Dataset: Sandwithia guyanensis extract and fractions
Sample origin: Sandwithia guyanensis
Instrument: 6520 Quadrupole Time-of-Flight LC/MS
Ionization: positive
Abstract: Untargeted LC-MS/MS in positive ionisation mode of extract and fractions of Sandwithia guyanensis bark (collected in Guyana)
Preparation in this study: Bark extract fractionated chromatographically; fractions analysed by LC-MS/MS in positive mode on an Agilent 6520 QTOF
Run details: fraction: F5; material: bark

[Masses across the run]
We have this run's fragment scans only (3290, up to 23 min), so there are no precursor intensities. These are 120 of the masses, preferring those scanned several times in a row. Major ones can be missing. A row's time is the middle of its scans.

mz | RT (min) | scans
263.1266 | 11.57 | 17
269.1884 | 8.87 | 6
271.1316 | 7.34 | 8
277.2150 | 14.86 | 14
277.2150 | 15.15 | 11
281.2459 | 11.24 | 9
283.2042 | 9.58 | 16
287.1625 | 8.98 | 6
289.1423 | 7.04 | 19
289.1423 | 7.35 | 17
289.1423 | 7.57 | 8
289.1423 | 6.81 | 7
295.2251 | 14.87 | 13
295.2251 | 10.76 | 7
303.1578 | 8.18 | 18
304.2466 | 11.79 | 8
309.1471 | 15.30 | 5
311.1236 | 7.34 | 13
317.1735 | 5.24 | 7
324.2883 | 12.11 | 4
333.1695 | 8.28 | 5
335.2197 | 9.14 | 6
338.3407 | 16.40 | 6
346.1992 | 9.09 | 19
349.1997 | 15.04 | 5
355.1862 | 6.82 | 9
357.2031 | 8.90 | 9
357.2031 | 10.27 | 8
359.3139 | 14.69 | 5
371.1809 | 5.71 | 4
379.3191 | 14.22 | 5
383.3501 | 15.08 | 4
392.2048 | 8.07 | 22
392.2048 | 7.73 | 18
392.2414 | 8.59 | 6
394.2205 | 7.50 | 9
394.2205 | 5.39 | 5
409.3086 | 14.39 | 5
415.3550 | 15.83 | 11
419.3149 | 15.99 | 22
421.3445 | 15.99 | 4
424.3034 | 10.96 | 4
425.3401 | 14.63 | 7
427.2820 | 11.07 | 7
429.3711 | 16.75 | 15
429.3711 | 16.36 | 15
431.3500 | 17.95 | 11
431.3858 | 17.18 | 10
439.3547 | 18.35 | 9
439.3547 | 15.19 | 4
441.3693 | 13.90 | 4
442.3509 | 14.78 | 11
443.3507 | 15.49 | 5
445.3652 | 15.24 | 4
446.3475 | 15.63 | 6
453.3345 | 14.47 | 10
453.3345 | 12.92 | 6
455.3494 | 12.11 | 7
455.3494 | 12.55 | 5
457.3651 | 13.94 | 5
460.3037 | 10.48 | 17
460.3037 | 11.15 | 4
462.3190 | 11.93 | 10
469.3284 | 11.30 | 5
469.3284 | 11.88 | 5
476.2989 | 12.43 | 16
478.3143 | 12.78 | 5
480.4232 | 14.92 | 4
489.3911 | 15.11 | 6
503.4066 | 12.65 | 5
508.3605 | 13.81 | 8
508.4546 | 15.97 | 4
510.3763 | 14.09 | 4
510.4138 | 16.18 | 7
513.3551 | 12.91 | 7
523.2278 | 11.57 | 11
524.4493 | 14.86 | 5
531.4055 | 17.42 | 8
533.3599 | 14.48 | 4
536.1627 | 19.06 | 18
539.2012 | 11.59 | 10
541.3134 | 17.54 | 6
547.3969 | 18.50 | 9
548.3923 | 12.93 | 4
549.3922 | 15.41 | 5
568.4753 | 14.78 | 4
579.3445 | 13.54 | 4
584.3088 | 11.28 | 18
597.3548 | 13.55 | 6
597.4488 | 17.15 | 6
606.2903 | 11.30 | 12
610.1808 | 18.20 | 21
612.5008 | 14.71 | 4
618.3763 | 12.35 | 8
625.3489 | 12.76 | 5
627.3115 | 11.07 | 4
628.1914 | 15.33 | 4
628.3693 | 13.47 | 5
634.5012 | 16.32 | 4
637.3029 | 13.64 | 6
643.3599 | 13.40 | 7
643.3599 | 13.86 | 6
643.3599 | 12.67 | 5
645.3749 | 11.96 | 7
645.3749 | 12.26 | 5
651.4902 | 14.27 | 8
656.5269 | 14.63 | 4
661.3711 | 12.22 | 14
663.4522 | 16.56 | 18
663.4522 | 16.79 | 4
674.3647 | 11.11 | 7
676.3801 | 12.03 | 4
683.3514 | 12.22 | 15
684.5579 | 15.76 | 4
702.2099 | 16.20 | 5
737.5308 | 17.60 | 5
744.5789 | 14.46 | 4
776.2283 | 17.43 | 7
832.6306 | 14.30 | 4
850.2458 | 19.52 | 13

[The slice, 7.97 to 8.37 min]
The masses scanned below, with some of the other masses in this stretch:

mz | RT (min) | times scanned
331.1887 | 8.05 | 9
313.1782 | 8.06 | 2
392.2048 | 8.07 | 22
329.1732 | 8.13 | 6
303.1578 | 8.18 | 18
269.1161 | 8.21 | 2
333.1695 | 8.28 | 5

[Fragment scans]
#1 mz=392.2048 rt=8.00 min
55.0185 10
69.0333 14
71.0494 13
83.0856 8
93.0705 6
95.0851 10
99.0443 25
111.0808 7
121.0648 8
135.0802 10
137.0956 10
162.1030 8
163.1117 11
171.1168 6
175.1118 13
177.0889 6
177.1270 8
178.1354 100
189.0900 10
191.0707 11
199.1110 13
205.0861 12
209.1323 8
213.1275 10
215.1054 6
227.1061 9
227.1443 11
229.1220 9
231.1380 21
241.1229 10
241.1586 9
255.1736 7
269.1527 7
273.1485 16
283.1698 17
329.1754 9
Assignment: Ion C21H30NO6+, likely [M+NH4]+ of C21H26O6; structure open.
Peaks:
329.1754 C20H25O4+
283.1698 C19H23O2+
273.1485 C17H21O3+
269.1527 C18H21O2+
255.1736 C18H23O+
241.1586 C17H21O+
241.1229 C16H17O2+
231.1380 C15H19O2+
229.1220 C15H17O2+
227.1061 C15H15O2+
213.1275 C15H17O+
209.1323 C16H17+
205.0861 C12H13O3+
199.1110 C14H15O+
191.0707 C11H11O3+
178.1354 C12H18O+•
177.1270 C12H17O+
175.1118 C12H15O+
171.1168 C13H15+
163.1117 C11H15O+
137.0956 C9H13O+
135.0802 C9H11O+
121.0648 C8H9O+
111.0808 C7H11O+
99.0443 C5H7O2+
95.0851 C7H11+
93.0705 C7H9+
83.0856 C6H11+
71.0494 C4H7O+
69.0333 C4H5O+
55.0185 C3H3O+

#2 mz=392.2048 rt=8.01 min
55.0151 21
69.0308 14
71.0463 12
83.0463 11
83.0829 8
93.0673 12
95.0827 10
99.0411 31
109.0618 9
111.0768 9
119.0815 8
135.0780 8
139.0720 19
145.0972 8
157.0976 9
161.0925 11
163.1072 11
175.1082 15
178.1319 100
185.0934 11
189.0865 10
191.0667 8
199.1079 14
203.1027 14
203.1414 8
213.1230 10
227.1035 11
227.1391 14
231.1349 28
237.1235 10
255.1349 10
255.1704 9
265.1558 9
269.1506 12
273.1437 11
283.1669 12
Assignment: Fragments with one fitting formula: 163.1072 C6H15N2O3+, 161.0925 C6H13N2O3+, 157.0976 C7H13N2O2+, 145.0972 C6H13N2O2+, 119.0815 C4H11N2O2+. Formula: undetermined. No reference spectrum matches.

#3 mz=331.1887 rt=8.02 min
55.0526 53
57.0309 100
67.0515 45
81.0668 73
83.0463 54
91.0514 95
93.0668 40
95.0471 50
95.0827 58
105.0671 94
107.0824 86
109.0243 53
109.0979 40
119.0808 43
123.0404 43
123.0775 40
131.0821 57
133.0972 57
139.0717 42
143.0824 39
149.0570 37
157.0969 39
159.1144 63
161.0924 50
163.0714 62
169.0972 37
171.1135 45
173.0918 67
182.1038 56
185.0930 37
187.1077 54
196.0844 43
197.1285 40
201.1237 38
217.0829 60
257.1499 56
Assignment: The ion is C20H27O4+. Much of the strong signal is not assigned to this ion.

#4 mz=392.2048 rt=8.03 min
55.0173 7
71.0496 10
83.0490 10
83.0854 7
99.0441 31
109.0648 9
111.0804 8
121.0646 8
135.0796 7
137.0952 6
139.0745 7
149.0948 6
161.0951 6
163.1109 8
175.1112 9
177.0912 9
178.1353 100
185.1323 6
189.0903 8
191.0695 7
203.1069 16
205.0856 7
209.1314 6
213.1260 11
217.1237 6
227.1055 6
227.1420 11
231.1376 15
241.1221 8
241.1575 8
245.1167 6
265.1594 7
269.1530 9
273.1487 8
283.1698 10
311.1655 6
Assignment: Ion C21H30NO6+, likely [M+NH4]+ of C21H26O6; structure open.
Peaks:
311.1655 C20H23O3+
283.1698 C19H23O2+
273.1487 C17H21O3+
269.1530 C18H21O2+
265.1594 C19H21O+
245.1167 C15H17O3+
241.1221 C16H17O2+
231.1376 C15H19O2+
205.0856 C12H13O3+
203.1069 C13H15O2+
191.0695 C11H11O3+
189.0903 C12H13O2+
185.1323 C14H17+
178.1353 C12H18O+•
177.0912 C11H13O2+
175.1112 C12H15O+
163.1109 C11H15O+
139.0745 C8H11O2+
137.0952 C9H13O+
135.0796 C9H11O+
121.0646 C8H9O+
111.0804 C7H11O+
109.0648 C7H9O+
99.0441 C5H7O2+
83.0854 C6H11+
83.0490 C5H7O+
71.0496 C4H7O+
55.0173 C3H3O+

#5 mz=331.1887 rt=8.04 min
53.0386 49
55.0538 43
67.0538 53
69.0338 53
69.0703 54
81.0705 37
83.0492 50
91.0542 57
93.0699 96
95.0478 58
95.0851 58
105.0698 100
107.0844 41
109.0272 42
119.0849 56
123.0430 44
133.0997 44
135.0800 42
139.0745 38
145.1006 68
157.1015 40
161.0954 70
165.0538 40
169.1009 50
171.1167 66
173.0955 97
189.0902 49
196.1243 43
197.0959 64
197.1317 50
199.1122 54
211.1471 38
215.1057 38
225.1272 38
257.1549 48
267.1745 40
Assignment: Ion C20H27O4+, likely [M+H]+ of C20H26O4; structure open.
Peaks:
267.1745 C19H23O+
257.1549 C17H21O2+
225.1272 C16H17O+
199.1122 C14H15O+
197.1317 C15H17+
197.0959 C14H13O+
196.1243 C15H16+•
189.0902 C12H13O2+
173.0955 C12H13O+
171.1167 C13H15+
169.1009 C13H13+
165.0538 C9H9O3+
161.0954 C11H13O+
157.1015 C12H13+
145.1006 C11H13+
139.0745 C8H11O2+
135.0800 C9H11O+
119.0849 C9H11+
105.0698 C8H9+
95.0851 C7H11+
93.0699 C7H9+
91.0542 C7H7+
83.0492 C5H7O+
81.0705 C6H9+
69.0703 C5H9+
69.0338 C4H5O+
67.0538 C5H7+
55.0538 C4H7+
53.0386 C4H5+

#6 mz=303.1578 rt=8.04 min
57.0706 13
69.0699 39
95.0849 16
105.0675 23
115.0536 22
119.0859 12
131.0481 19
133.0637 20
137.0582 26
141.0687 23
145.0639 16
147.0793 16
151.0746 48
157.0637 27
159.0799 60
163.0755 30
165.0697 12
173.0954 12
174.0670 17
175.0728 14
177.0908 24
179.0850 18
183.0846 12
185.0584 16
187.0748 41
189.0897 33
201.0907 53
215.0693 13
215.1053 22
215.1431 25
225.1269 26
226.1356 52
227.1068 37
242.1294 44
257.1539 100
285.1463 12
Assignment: Ion C18H23O4+, likely [M+H]+ of C18H22O4; structure open.
Peaks:
257.1539 C17H21O2+
242.1294 C16H18O2+•
227.1068 C15H15O2+
226.1356 C16H18O+•
225.1269 C16H17O+
215.1431 C15H19O+
201.0907 C13H13O2+
187.0748 C12H11O2+
177.0908 C11H13O2+
174.0670 C11H10O2+•
173.0954 C12H13O+
165.0697 C13H9+
163.0755 C10H11O2+
159.0799 C11H11O+
151.0746 C9H11O2+
145.0639 C10H9O+
119.0859 C9H11+
115.0536 C9H7+
95.0849 C7H11+
69.0699 C5H9+
57.0706 C4H9+

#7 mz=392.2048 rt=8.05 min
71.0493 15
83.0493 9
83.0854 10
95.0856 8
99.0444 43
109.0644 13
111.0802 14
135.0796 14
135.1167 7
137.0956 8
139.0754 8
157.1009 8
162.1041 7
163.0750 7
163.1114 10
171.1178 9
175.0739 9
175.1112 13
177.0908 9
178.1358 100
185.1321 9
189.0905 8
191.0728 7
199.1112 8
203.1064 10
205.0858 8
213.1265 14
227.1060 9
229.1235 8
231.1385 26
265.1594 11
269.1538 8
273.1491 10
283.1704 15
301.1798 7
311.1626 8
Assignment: Ion C21H30NO6+, likely [M+NH4]+ of C21H26O6; structure open.
Peaks:
301.1798 C19H25O3+
283.1704 C19H23O2+
273.1491 C17H21O3+
269.1538 C18H21O2+
265.1594 C19H21O+
231.1385 C15H19O2+
229.1235 C15H17O2+
227.1060 C15H15O2+
213.1265 C15H17O+
205.0858 C12H13O3+
203.1064 C13H15O2+
199.1112 C14H15O+
189.0905 C12H13O2+
185.1321 C14H17+
178.1358 C12H18O+•
177.0908 C11H13O2+
175.1112 C12H15O+
171.1178 C13H15+
163.1114 C11H15O+
163.0750 C10H11O2+
157.1009 C12H13+
139.0754 C8H11O2+
137.0956 C9H13O+
135.1167 C10H15+
135.0796 C9H11O+
111.0802 C7H11O+
109.0644 C7H9O+
99.0444 C5H7O2+
95.0856 C7H11+
83.0854 C6H11+
83.0493 C5H7O+
71.0493 C4H7O+

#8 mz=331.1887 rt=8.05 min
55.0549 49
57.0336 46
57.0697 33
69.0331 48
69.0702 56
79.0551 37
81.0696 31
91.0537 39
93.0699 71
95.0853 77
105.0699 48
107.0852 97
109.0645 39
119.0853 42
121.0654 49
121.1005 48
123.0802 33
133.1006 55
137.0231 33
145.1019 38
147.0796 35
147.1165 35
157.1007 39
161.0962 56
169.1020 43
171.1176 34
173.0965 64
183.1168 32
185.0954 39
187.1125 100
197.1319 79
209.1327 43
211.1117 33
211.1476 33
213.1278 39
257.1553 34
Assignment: Ion C20H27O4+, likely [M+H]+ of C20H26O4; structure open.
Peaks:
213.1278 C15H17O+
211.1476 C16H19+
211.1117 C15H15O+
209.1327 C16H17+
197.1319 C15H17+
187.1125 C13H15O+
185.0954 C13H13O+
183.1168 C14H15+
173.0965 C12H13O+
171.1176 C13H15+
169.1020 C13H13+
161.0962 C11H13O+
157.1007 C12H13+
147.1165 C11H15+
147.0796 C10H11O+
145.1019 C11H13+
137.0231 C7H5O3+
133.1006 C10H13+
123.0802 C8H11O+
121.0654 C8H9O+
119.0853 C9H11+
109.0645 C7H9O+
107.0852 C8H11+
105.0699 C8H9+
95.0853 C7H11+
93.0699 C7H9+
91.0537 C7H7+
81.0696 C6H9+
79.0551 C6H7+
69.0702 C5H9+
69.0331 C4H5O+
57.0697 C4H9+
57.0336 C3H5O+
55.0549 C4H7+

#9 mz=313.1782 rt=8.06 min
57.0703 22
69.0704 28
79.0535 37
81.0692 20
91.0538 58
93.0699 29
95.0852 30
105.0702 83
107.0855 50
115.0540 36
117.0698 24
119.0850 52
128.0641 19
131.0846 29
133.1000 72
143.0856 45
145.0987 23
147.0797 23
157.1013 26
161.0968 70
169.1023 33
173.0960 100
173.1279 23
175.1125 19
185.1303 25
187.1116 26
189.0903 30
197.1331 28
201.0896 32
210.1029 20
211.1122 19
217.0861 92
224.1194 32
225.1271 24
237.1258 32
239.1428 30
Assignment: The ion is C20H25O3+.
Peaks:
239.1428 C17H19O+
225.1271 C16H17O+
224.1194 C16H16O+•
217.0861 C13H13O3+
211.1122 C15H15O+
197.1331 C15H17+
189.0903 C12H13O2+
187.1116 C13H15O+
175.1125 C12H15O+
173.0960 C12H13O+
161.0968 C11H13O+
157.1013 C12H13+
147.0797 C10H11O+
143.0856 C11H11+
119.0850 C9H11+
117.0698 C9H9+
115.0540 C9H7+
107.0855 C8H11+
105.0702 C8H9+
95.0852 C7H11+
93.0699 C7H9+
91.0538 C7H7+
81.0692 C6H9+
79.0535 C6H7+
69.0704 C5H9+
57.0703 C4H9+

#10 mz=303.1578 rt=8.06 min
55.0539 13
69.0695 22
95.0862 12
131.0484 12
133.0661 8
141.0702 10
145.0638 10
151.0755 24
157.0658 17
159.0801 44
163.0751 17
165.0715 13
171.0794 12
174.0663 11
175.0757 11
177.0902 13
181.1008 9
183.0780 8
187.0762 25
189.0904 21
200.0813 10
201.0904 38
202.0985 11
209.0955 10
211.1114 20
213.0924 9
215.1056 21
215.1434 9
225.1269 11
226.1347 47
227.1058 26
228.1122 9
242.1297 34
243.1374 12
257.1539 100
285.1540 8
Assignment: Ion C18H23O4+, likely [M+H]+ of C18H22O4; structure open.
Peaks:
257.1539 C17H21O2+
243.1374 C16H19O2+
242.1297 C16H18O2+•
227.1058 C15H15O2+
226.1347 C16H18O+•
225.1269 C16H17O+
215.1434 C15H19O+
211.1114 C15H15O+
209.0955 C15H13O+
202.0985 C13H14O2+•
201.0904 C13H13O2+
189.0904 C12H13O2+
187.0762 C12H11O2+
181.1008 C14H13+
177.0902 C11H13O2+
175.0757 C11H11O2+
163.0751 C10H11O2+
159.0801 C11H11O+
157.0658 C11H9O+
151.0755 C9H11O2+
141.0702 C11H9+
131.0484 C9H7O+
95.0862 C7H11+
69.0695 C5H9+
55.0539 C4H7+

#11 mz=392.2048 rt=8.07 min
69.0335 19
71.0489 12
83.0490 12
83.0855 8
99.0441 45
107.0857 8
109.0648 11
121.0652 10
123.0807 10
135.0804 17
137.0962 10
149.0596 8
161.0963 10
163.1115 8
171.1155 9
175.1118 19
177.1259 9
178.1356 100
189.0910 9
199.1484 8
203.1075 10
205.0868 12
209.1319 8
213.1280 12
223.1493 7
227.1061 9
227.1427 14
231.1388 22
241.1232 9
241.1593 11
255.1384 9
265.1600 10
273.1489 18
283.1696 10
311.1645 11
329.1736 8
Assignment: Ion C21H30NO6+, likely [M+NH4]+ of C21H26O6; structure open.
Peaks:
329.1736 C20H25O4+
311.1645 C20H23O3+
283.1696 C19H23O2+
273.1489 C17H21O3+
265.1600 C19H21O+
255.1384 C17H19O2+
241.1593 C17H21O+
241.1232 C16H17O2+
231.1388 C15H19O2+
227.1427 C16H19O+
227.1061 C15H15O2+
223.1493 C17H19+
213.1280 C15H17O+
209.1319 C16H17+
205.0868 C12H13O3+
203.1075 C13H15O2+
199.1484 C15H19+
189.0910 C12H13O2+
178.1356 C12H18O+•
175.1118 C12H15O+
163.1115 C11H15O+
161.0963 C11H13O+
149.0596 C9H9O2+
137.0962 C9H13O+
135.0804 C9H11O+
123.0807 C8H11O+
121.0652 C8H9O+
109.0648 C7H9O+
107.0857 C8H11+
99.0441 C5H7O2+
83.0855 C6H11+
83.0490 C5H7O+
71.0489 C4H7O+
69.0335 C4H5O+

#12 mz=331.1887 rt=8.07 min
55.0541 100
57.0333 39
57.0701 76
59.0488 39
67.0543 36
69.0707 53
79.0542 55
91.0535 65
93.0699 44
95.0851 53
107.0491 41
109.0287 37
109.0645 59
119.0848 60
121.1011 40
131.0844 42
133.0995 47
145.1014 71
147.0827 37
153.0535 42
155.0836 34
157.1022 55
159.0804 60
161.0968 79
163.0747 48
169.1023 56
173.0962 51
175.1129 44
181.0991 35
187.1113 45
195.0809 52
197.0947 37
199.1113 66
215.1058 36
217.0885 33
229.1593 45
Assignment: Ion C20H27O4+, likely [M+H]+ of C20H26O4; structure open.
Peaks:
229.1593 C16H21O+
215.1058 C14H15O2+
199.1113 C14H15O+
187.1113 C13H15O+
173.0962 C12H13O+
163.0747 C10H11O2+
161.0968 C11H13O+
159.0804 C11H11O+
157.1022 C12H13+
145.1014 C11H13+
119.0848 C9H11+
109.0645 C7H9O+
109.0287 C6H5O2+
107.0491 C7H7O+
95.0851 C7H11+
93.0699 C7H9+
91.0535 C7H7+
79.0542 C6H7+
69.0707 C5H9+
67.0543 C5H7+
59.0488 C3H7O+
57.0701 C4H9+
57.0333 C3H5O+
55.0541 C4H7+

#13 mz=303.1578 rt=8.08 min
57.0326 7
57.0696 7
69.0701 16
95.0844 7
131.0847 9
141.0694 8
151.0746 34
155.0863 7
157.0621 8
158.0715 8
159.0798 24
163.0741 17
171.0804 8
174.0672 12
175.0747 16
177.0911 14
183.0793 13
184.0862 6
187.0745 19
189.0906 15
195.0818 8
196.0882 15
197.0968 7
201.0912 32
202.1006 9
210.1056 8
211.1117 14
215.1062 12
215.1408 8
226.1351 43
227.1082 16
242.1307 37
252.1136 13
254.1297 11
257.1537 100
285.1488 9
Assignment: Ion C18H23O4+, likely [M+H]+ of C18H22O4; structure open.
Peaks:
285.1488 C18H21O3+
257.1537 C17H21O2+
254.1297 C17H18O2+•
252.1136 C17H16O2+•
242.1307 C16H18O2+•
226.1351 C16H18O+•
215.1062 C14H15O2+
211.1117 C15H15O+
201.0912 C13H13O2+
197.0968 C14H13O+
196.0882 C14H12O+•
189.0906 C12H13O2+
187.0745 C12H11O2+
177.0911 C11H13O2+
175.0747 C11H11O2+
174.0672 C11H10O2+•
171.0804 C12H11O+
159.0798 C11H11O+
155.0863 C12H11+
151.0746 C9H11O2+
141.0694 C11H9+
131.0847 C10H11+
69.0701 C5H9+
57.0696 C4H9+
57.0326 C3H5O+

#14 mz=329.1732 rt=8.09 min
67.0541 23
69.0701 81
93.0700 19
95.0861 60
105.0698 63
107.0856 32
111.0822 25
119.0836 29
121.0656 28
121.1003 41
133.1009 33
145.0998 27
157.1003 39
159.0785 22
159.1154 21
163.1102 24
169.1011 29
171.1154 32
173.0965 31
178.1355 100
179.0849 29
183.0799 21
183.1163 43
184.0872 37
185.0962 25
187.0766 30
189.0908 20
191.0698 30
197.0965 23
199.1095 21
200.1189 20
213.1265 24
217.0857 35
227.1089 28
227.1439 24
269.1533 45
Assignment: The ion is C20H25O4+.
Peaks:
269.1533 C18H21O2+
227.1439 C16H19O+
217.0857 C13H13O3+
213.1265 C15H17O+
200.1189 C14H16O+•
197.0965 C14H13O+
191.0698 C11H11O3+
189.0908 C12H13O2+
185.0962 C13H13O+
183.1163 C14H15+
183.0799 C13H11O+
179.0849 C14H11+
178.1355 C12H18O+•
173.0965 C12H13O+
169.1011 C13H13+
157.1003 C12H13+
133.1009 C10H13+
121.0656 C8H9O+
107.0856 C8H11+
105.0698 C8H9+
95.0861 C7H11+
93.0700 C7H9+
69.0701 C5H9+
67.0541 C5H7+

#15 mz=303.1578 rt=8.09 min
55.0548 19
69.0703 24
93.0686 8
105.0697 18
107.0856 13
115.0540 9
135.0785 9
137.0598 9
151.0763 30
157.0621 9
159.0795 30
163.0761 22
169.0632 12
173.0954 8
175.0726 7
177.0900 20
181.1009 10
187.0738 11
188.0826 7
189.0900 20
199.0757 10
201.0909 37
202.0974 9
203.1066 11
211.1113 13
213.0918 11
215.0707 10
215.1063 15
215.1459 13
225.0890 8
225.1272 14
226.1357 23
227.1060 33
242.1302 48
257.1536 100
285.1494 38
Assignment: Ion C18H23O4+, likely [M+H]+ of C18H22O4; structure open.
Peaks:
285.1494 C18H21O3+
257.1536 C17H21O2+
242.1302 C16H18O2+•
227.1060 C15H15O2+
226.1357 C16H18O+•
225.1272 C16H17O+
215.1063 C14H15O2+
215.0707 C13H11O3+
213.0918 C14H13O2+
211.1113 C15H15O+
203.1066 C13H15O2+
201.0909 C13H13O2+
199.0757 C13H11O2+
181.1009 C14H13+
173.0954 C12H13O+
163.0761 C10H11O2+
151.0763 C9H11O2+
137.0598 C8H9O2+
115.0540 C9H7+
107.0856 C8H11+
105.0697 C8H9+
69.0703 C5H9+
55.0548 C4H7+

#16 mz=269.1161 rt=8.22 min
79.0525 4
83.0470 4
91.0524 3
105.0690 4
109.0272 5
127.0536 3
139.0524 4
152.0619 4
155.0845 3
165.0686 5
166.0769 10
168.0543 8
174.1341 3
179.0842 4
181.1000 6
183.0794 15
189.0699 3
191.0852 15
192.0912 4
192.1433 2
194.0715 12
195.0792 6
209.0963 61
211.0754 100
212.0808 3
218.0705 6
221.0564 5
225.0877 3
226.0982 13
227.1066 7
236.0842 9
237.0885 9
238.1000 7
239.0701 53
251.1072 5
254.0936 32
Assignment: The ion is C17H17O3+.
Peaks:
254.0936 C16H14O3+•
251.1072 C17H15O2+
239.0701 C15H11O3+
227.1066 C15H15O2+
226.0982 C15H14O2+•
211.0754 C14H11O2+
209.0963 C15H13O+
191.0852 C15H11+

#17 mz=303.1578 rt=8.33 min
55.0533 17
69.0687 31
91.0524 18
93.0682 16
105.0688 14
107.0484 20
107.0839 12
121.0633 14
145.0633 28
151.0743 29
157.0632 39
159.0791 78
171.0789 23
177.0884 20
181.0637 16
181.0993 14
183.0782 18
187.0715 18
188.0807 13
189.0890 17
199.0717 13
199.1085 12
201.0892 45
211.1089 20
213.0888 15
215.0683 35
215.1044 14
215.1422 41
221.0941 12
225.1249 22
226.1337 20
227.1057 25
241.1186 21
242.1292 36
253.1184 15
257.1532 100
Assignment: Losses from the precursor: CH2O2 to 257.1532. Formula: undetermined. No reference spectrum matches.

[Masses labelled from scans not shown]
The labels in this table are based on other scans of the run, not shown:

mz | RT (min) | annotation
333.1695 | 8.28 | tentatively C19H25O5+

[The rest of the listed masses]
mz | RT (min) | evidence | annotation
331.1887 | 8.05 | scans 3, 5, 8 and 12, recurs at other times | probably C20H26O4 [M+H]+ (perhaps background, or a peak's tail)
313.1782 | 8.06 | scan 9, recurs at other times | C20H25O3+ (perhaps background, or a peak's tail)
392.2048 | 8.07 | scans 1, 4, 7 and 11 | probably C21H26O6 [M+NH4]+
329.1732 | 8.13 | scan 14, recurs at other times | C20H25O4+ (perhaps background, or a peak's tail)
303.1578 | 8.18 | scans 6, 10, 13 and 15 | probably C18H22O4 [M+H]+
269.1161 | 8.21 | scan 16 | C17H17O3+